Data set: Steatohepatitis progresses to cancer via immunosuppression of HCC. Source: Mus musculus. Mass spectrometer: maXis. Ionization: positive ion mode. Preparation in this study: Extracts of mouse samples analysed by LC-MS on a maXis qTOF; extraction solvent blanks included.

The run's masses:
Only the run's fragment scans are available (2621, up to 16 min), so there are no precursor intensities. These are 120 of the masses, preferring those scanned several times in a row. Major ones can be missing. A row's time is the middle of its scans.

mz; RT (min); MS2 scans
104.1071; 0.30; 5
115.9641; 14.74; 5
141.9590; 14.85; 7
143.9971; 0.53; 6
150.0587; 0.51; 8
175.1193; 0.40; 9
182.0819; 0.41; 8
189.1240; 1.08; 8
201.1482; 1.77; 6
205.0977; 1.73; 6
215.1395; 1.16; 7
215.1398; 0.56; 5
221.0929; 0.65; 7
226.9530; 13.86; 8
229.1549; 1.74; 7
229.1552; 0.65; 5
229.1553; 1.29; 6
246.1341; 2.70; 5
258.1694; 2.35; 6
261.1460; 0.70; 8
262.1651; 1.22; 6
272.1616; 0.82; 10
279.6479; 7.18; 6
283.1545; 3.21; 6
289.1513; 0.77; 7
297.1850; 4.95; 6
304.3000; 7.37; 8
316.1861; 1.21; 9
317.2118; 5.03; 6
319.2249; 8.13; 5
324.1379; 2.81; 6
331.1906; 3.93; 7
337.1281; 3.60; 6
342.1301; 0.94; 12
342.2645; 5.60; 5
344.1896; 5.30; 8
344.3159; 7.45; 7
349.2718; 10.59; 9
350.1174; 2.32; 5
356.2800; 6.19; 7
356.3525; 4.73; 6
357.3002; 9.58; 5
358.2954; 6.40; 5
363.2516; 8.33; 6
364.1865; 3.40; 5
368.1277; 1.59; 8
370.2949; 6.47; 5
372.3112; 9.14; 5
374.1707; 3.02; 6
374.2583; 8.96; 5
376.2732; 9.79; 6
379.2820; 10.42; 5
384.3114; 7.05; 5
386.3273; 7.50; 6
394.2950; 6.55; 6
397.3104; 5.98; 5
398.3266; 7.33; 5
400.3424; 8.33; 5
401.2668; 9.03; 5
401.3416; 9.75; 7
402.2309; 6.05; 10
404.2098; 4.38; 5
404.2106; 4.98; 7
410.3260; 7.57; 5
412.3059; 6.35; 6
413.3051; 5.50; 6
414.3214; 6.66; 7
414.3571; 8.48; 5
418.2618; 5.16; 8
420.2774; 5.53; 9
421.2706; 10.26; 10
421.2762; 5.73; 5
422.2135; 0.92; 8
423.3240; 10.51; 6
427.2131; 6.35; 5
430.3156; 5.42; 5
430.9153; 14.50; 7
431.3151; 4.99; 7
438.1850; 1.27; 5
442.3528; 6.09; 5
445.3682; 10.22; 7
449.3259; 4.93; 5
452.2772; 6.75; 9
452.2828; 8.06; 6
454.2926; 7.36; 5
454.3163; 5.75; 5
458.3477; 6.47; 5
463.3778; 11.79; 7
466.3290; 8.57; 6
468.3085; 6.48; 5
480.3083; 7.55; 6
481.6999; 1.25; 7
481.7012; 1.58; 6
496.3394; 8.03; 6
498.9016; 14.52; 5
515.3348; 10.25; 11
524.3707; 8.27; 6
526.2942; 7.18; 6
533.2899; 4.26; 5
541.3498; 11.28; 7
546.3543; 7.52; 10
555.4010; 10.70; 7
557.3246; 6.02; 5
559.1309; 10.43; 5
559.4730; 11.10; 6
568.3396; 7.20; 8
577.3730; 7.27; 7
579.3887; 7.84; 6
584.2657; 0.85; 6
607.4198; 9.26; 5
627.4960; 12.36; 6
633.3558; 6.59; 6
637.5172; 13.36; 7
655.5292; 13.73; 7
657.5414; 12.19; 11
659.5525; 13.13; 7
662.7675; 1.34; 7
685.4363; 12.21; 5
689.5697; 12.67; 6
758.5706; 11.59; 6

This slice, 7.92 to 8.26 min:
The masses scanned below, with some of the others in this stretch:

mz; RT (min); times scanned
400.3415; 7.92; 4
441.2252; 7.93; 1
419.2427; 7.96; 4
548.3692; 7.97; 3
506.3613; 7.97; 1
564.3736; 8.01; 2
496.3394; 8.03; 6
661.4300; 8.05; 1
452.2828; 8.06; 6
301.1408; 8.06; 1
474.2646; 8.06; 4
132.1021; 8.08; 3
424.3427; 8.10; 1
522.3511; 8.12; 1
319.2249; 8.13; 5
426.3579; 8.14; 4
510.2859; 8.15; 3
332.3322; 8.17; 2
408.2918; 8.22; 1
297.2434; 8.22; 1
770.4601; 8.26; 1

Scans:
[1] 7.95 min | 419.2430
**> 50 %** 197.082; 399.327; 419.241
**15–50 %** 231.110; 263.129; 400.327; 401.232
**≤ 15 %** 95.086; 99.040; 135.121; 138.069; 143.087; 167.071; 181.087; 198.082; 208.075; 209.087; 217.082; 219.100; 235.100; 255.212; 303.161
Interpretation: Composition C24H35O6+; not identified further. This scan alone may not settle the call.
Candidates for C24H34O6 [M+H]+, with the chance of each:
  Mexrenoic acid, COC(=O)C1CC2=CC(=O)CCC2(C)C2CCC3(C)C(CCC3(O)CCC(=O)O)C12: 20%
  CJ-13, COc1cc(OC)c2c(c1)C(CCCCCCC1CCC3(CCC(C)O3)O1)OC2=O: 6%
  something else: 74%
Peaks:
  419.241 = C24H35O6+ precursor
  401.232 = C24H33O5+ (H2O lost)
  303.161 = C18H23O4+
  263.129 = C15H19O4+
  255.212 = C19H27+
  219.100 = C13H15O3+
  197.082 = C10H13O4+
  181.087 = C10H13O3+
  167.071 = C9H11O3+
  143.087 = C11H11+
  95.086 = C7H11+

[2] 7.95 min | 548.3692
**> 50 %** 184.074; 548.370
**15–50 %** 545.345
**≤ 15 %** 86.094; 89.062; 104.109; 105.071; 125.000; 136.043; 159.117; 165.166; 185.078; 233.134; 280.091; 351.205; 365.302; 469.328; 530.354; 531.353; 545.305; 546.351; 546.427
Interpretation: Tentatively the lipid LPC 20:2 (C28H54NO7P, [M+H]+).

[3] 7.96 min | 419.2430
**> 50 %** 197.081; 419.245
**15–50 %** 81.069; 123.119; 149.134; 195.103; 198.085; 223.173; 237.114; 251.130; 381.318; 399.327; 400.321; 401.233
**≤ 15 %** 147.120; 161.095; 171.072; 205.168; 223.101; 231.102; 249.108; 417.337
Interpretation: Ion formula probably C24H35O6+.
Peaks:
  419.245 = C24H35O6+ precursor
  401.233 = C24H33O5+ (H2O lost)
  251.130 = C14H19O4+
  237.114 = C13H17O4+
  231.102 = C14H15O3+
  197.081 = C10H13O4+
  195.103 = C11H15O3+
  161.095 = C11H13O+
  149.134 = C11H17+
  81.069 = C6H9+

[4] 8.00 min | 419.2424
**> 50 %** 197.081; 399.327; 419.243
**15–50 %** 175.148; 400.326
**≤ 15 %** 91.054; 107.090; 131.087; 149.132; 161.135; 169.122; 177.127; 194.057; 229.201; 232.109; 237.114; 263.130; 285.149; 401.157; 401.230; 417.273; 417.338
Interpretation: Ion formula probably C24H35O6+.
Peaks:
  419.243 = C24H35O6+ precursor
  401.230 = C24H33O5+ (H2O lost)
  285.149 = C18H21O3+
  263.130 = C15H19O4+
  237.114 = C13H17O4+
  197.081 = C10H13O4+
  177.127 = C12H17O+
  175.148 = C13H19+
  169.122 = C10H17O2+
  149.132 = C11H17+
  131.087 = C10H11+
  91.054 = C7H7+

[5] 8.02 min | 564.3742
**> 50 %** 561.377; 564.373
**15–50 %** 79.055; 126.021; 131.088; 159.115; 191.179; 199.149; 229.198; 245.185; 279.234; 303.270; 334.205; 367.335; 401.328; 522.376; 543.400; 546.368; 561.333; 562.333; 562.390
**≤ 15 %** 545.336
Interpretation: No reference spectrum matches. No confident formula. By mass alone: 79.055 C6H7+.

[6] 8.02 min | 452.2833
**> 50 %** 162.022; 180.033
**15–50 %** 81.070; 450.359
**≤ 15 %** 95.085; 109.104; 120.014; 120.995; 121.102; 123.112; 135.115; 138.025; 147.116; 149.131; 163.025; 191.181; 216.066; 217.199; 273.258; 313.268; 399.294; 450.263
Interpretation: Tentatively CC(=O)NC(CS(=O)CC=C(C)CCC=C(C)CCC=C(C)CCC=C(C)C)C(=O)O (C25H41NO4S, [M+H]+).
Candidates for C25H41NO4S [M+H]+, with the chance of each:
  CC(=O)NC(CS(=O)CC=C(C)CCC=C(C)CCC=C(C)CCC=C(C)C)C(=O)O: 52%
  something else: 48%
Peaks:
  217.199 = C13H29S+
  216.066 = C12H10NO3+
  191.181 = C14H23+
  180.033 = C5H10NO4S+
  162.022 = C5H8NO3S+
  149.131 = C11H17+
  147.116 = C11H15+
  121.102 = C9H13+
  120.995 = C3H5O3S+
  95.085 = C7H11+
  81.070 = C6H9+

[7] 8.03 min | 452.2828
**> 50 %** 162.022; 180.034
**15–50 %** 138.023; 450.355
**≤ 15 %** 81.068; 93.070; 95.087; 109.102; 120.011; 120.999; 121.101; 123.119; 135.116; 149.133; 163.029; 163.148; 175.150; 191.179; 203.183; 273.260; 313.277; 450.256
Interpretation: Tentatively CC(=O)NC(CS(=O)CC=C(C)CCC=C(C)CCC=C(C)CCC=C(C)C)C(=O)O (C25H41NO4S, [M+H]+).
Candidates for C25H41NO4S [M+H]+, with the chance of each:
  CC(=O)NC(CS(=O)CC=C(C)CCC=C(C)CCC=C(C)CCC=C(C)C)C(=O)O: 53%
  something else: 47%
Peaks:
  203.183 = C12H27S+
  191.179 = C14H23+
  180.034 = C5H10NO4S+
  163.148 = C12H19+
  162.022 = C5H8NO3S+
  149.133 = C11H17+
  138.023 = C3H8NO3S+
  135.116 = C10H15+
  121.101 = C9H13+
  120.011 = C3H6NO2S+
  109.102 = C8H13+
  95.087 = C7H11+
  93.070 = C7H9+
  81.068 = C6H9+

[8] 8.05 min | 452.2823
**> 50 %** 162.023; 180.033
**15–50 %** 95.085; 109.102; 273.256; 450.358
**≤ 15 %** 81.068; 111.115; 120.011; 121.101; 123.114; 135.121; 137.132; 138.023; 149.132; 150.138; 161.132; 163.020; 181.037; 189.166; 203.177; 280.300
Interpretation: Tentatively CC(=O)NC(CS(=O)CC=C(C)CCC=C(C)CCC=C(C)CCC=C(C)C)C(=O)O (C25H41NO4S, [M+H]+).
Candidates for C25H41NO4S [M+H]+, with the chance of each:
  CC(=O)NC(CS(=O)CC=C(C)CCC=C(C)CCC=C(C)CCC=C(C)C)C(=O)O: 54%
  something else: 46%
Peaks:
  280.300 = C19H38N+
  273.256 = C20H33+
  203.177 = C15H23+
  189.166 = C11H25S+
  180.033 = C5H10NO4S+
  163.020 = C9H7OS+
  162.023 = C5H8NO3S+
  161.132 = C12H17+
  149.132 = C11H17+
  138.023 = C3H8NO3S+
  137.132 = C10H17+
  121.101 = C9H13+
  120.011 = C3H6NO2S+
  111.115 = C8H15+
  109.102 = C8H13+
  95.085 = C7H11+
  81.068 = C6H9+

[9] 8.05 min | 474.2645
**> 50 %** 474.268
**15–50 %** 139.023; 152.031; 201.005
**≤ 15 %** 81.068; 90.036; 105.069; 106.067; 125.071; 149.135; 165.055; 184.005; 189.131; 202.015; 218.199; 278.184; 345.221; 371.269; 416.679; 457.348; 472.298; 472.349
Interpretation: Elutes with scan 6, and the two masses fit one molecule, C25H41NO4S, as [M+H]+ there and [M+Na]+ here. That would make the ion C25H41NNaO4S+.
Candidates for C25H41NO4S [M+Na]+, with the chance of each:
  CC(=O)NC(CS(=O)CC=C(C)CCC=C(C)CCC=C(C)CCC=C(C)C)C(=O)O: 39%
  something else: 61%
Peaks:
  474.268 = C25H41NNaO4S+ precursor
  345.221 = C20H34NaOS+
  189.131 = C10H21OS+
  165.055 = C9H9O3+
  152.031 = C5H7NNaO3+
  106.067 = C4H12NS+
  105.069 = C8H9+
  90.036 = C3H8NS+

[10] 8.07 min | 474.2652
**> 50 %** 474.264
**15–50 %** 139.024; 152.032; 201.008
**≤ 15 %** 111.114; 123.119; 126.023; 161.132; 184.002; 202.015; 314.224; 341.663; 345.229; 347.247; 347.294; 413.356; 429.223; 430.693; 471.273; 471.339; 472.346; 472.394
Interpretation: Elutes with scan 6, and the two masses fit one molecule, C25H41NO4S, as [M+H]+ there and [M+Na]+ here. That would make the ion C25H41NNaO4S+.
Candidates for C25H41NO4S [M+Na]+, with the chance of each:
  CC(=O)NC(CS(=O)CC=C(C)CCC=C(C)CCC=C(C)CCC=C(C)C)C(=O)O: 35%
  something else: 65%
Peaks:
  474.264 = C25H41NNaO4S+ precursor
  152.032 = C5H7NNaO3+
  126.023 = C2H8NO3S+

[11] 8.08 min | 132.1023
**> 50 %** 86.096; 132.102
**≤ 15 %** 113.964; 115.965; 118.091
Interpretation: Tentatively Leucine, CC(C)CC(N)C(=O)O or a related isomer (C6H13NO2, [M+H]+).
Peaks:
  132.102 = C6H14NO2+ precursor
  86.096 = C5H12N+ (CH2O2 lost)

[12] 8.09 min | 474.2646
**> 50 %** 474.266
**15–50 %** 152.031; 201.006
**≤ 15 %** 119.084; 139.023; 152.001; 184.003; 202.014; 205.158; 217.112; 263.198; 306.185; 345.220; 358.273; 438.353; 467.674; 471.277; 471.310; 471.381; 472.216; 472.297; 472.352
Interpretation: Appears at about the same time as scan 6, and the two masses fit one molecule, C25H41NO4S, as [M+H]+ there and [M+Na]+ here. The ion is then C25H41NNaO4S+.
Candidates for C25H41NO4S [M+Na]+, with the chance of each:
  CC(=O)NC(CS(=O)CC=C(C)CCC=C(C)CCC=C(C)CCC=C(C)C)C(=O)O: 29%
  something else: 71%
Peaks:
  474.266 = C25H41NNaO4S+ precursor
  152.031 = C5H7NNaO3+
  152.001 = C3H6NO4S+

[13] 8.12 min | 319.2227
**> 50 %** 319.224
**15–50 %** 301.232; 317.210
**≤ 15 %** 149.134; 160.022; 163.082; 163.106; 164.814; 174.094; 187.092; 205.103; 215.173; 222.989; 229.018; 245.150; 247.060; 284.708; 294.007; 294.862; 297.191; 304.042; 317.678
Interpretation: Composition C18H32NaO3+; not identified further. Another ion of the same compound would help confirm this.

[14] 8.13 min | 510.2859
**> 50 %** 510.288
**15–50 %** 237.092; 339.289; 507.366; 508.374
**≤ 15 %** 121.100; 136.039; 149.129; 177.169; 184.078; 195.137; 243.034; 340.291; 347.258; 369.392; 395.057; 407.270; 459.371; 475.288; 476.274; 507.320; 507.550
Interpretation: Ion formula probably C25H45NNaO6S+. Another ion of the same compound would help confirm this.
Peaks:
  510.288 = C25H45NNaO6S+ precursor
  243.034 = C10H11O5S+
  195.137 = C12H19O2+
  136.039 = C7H6NO2+

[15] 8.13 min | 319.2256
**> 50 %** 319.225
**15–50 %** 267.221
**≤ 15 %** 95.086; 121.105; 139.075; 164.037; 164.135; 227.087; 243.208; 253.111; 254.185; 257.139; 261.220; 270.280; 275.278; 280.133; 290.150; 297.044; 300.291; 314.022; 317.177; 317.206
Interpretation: Ion formula probably C20H31O3+. This scan alone may not settle the call.

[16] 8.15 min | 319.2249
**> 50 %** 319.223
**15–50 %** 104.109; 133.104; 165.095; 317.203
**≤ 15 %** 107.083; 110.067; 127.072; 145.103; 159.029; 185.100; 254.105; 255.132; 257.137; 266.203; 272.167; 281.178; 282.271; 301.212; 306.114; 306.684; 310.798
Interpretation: Ion formula probably C20H31O3+. This scan alone may not settle the call.

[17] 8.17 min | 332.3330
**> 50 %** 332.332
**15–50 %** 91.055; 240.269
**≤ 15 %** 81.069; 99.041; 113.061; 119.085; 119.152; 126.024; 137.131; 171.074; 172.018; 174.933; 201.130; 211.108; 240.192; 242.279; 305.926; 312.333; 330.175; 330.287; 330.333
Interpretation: Tentatively Benzyl-dimethyl-tetradecylammonium, CCCCCCCCCCCCCC[N+](C)(C)Cc1ccccc1 or a related isomer (C23H42N, [M]+).

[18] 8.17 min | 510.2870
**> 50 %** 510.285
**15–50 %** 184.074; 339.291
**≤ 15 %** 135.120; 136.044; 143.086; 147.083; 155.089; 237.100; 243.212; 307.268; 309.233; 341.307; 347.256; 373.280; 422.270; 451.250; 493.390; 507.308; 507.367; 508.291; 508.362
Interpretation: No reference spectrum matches. No confident formula. By mass alone: 143.086 C11H11+.

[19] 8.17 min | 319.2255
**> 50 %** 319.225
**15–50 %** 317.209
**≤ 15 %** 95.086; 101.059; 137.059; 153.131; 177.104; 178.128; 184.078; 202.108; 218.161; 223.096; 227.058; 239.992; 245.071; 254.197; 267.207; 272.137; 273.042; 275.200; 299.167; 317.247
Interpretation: Ion formula probably C20H31O3+. This scan alone may not settle the call.

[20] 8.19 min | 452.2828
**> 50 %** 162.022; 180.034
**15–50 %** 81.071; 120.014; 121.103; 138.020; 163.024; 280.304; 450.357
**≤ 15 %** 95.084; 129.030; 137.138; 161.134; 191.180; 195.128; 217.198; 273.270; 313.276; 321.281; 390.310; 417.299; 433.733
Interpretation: C25H42NO4S+; most likely C25H41NO4S as [M+H]+. No structure assigned. This scan alone may not settle the call.
Candidates for C25H41NO4S [M+H]+, with the chance of each:
  CC(=O)NC(CS(=O)CC=C(C)CCC=C(C)CCC=C(C)CCC=C(C)C)C(=O)O: 34%
  something else: 66%
Peaks:
  321.281 = C21H37O2+
  217.198 = C13H29S+
  191.180 = C14H23+
  180.034 = C5H10NO4S+
  162.022 = C5H8NO3S+
  121.103 = C9H13+
  95.084 = C7H11+
  81.071 = C6H9+

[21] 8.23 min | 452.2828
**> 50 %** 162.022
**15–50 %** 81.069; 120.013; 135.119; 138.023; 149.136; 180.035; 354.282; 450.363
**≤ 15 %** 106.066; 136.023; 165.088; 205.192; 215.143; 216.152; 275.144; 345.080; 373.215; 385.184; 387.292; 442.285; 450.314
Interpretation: Ion formula probably C25H42NO4S+.

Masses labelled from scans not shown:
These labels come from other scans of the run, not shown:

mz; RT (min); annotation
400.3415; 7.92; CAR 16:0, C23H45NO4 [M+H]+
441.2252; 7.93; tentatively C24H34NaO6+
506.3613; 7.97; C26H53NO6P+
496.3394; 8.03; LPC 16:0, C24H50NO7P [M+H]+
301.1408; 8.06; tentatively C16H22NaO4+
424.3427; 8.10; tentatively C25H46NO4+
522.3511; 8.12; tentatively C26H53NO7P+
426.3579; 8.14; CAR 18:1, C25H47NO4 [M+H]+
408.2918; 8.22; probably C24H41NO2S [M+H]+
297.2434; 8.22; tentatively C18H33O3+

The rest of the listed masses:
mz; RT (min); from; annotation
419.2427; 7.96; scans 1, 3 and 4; probably C24H35O6+
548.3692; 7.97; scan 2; tentatively LPC 20:2, C28H54NO7P [M+H]+
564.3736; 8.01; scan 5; unassigned
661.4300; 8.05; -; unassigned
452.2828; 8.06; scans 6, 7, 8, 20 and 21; tentatively CC(=O)NC(CS(=O)CC=C(C)CCC=C(C)CCC=C(C)CCC=C(C)C)C(=O)O, C25H41NO4S [M+H]+
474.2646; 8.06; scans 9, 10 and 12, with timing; probably [M+Na]+ of the molecule that gives 452.2828 (C25H41NO4S)
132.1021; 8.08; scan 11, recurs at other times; tentatively Leucine or an isomer, C6H13NO2 [M+H]+ (perhaps background, or a peak's tail)
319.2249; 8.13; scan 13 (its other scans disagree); probably C18H32NaO3+
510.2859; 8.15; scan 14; tentatively C25H45NNaO6S+
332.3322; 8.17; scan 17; tentatively Benzyl-dimethyl-tetradecylammonium or an isomer, C23H42N [M]+, usually a lab contaminant
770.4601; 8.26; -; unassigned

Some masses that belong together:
- At 8.06 min, 2 masses probably come from one molecule, tentatively CC(=O)NC(CS(=O)CC=C(C)CCC=C(C)CCC=C(C)CCC=C(C)C)C(=O)O (C25H41NO4S): 452.2828 [M+H]+ and 474.2646 [M+Na]+.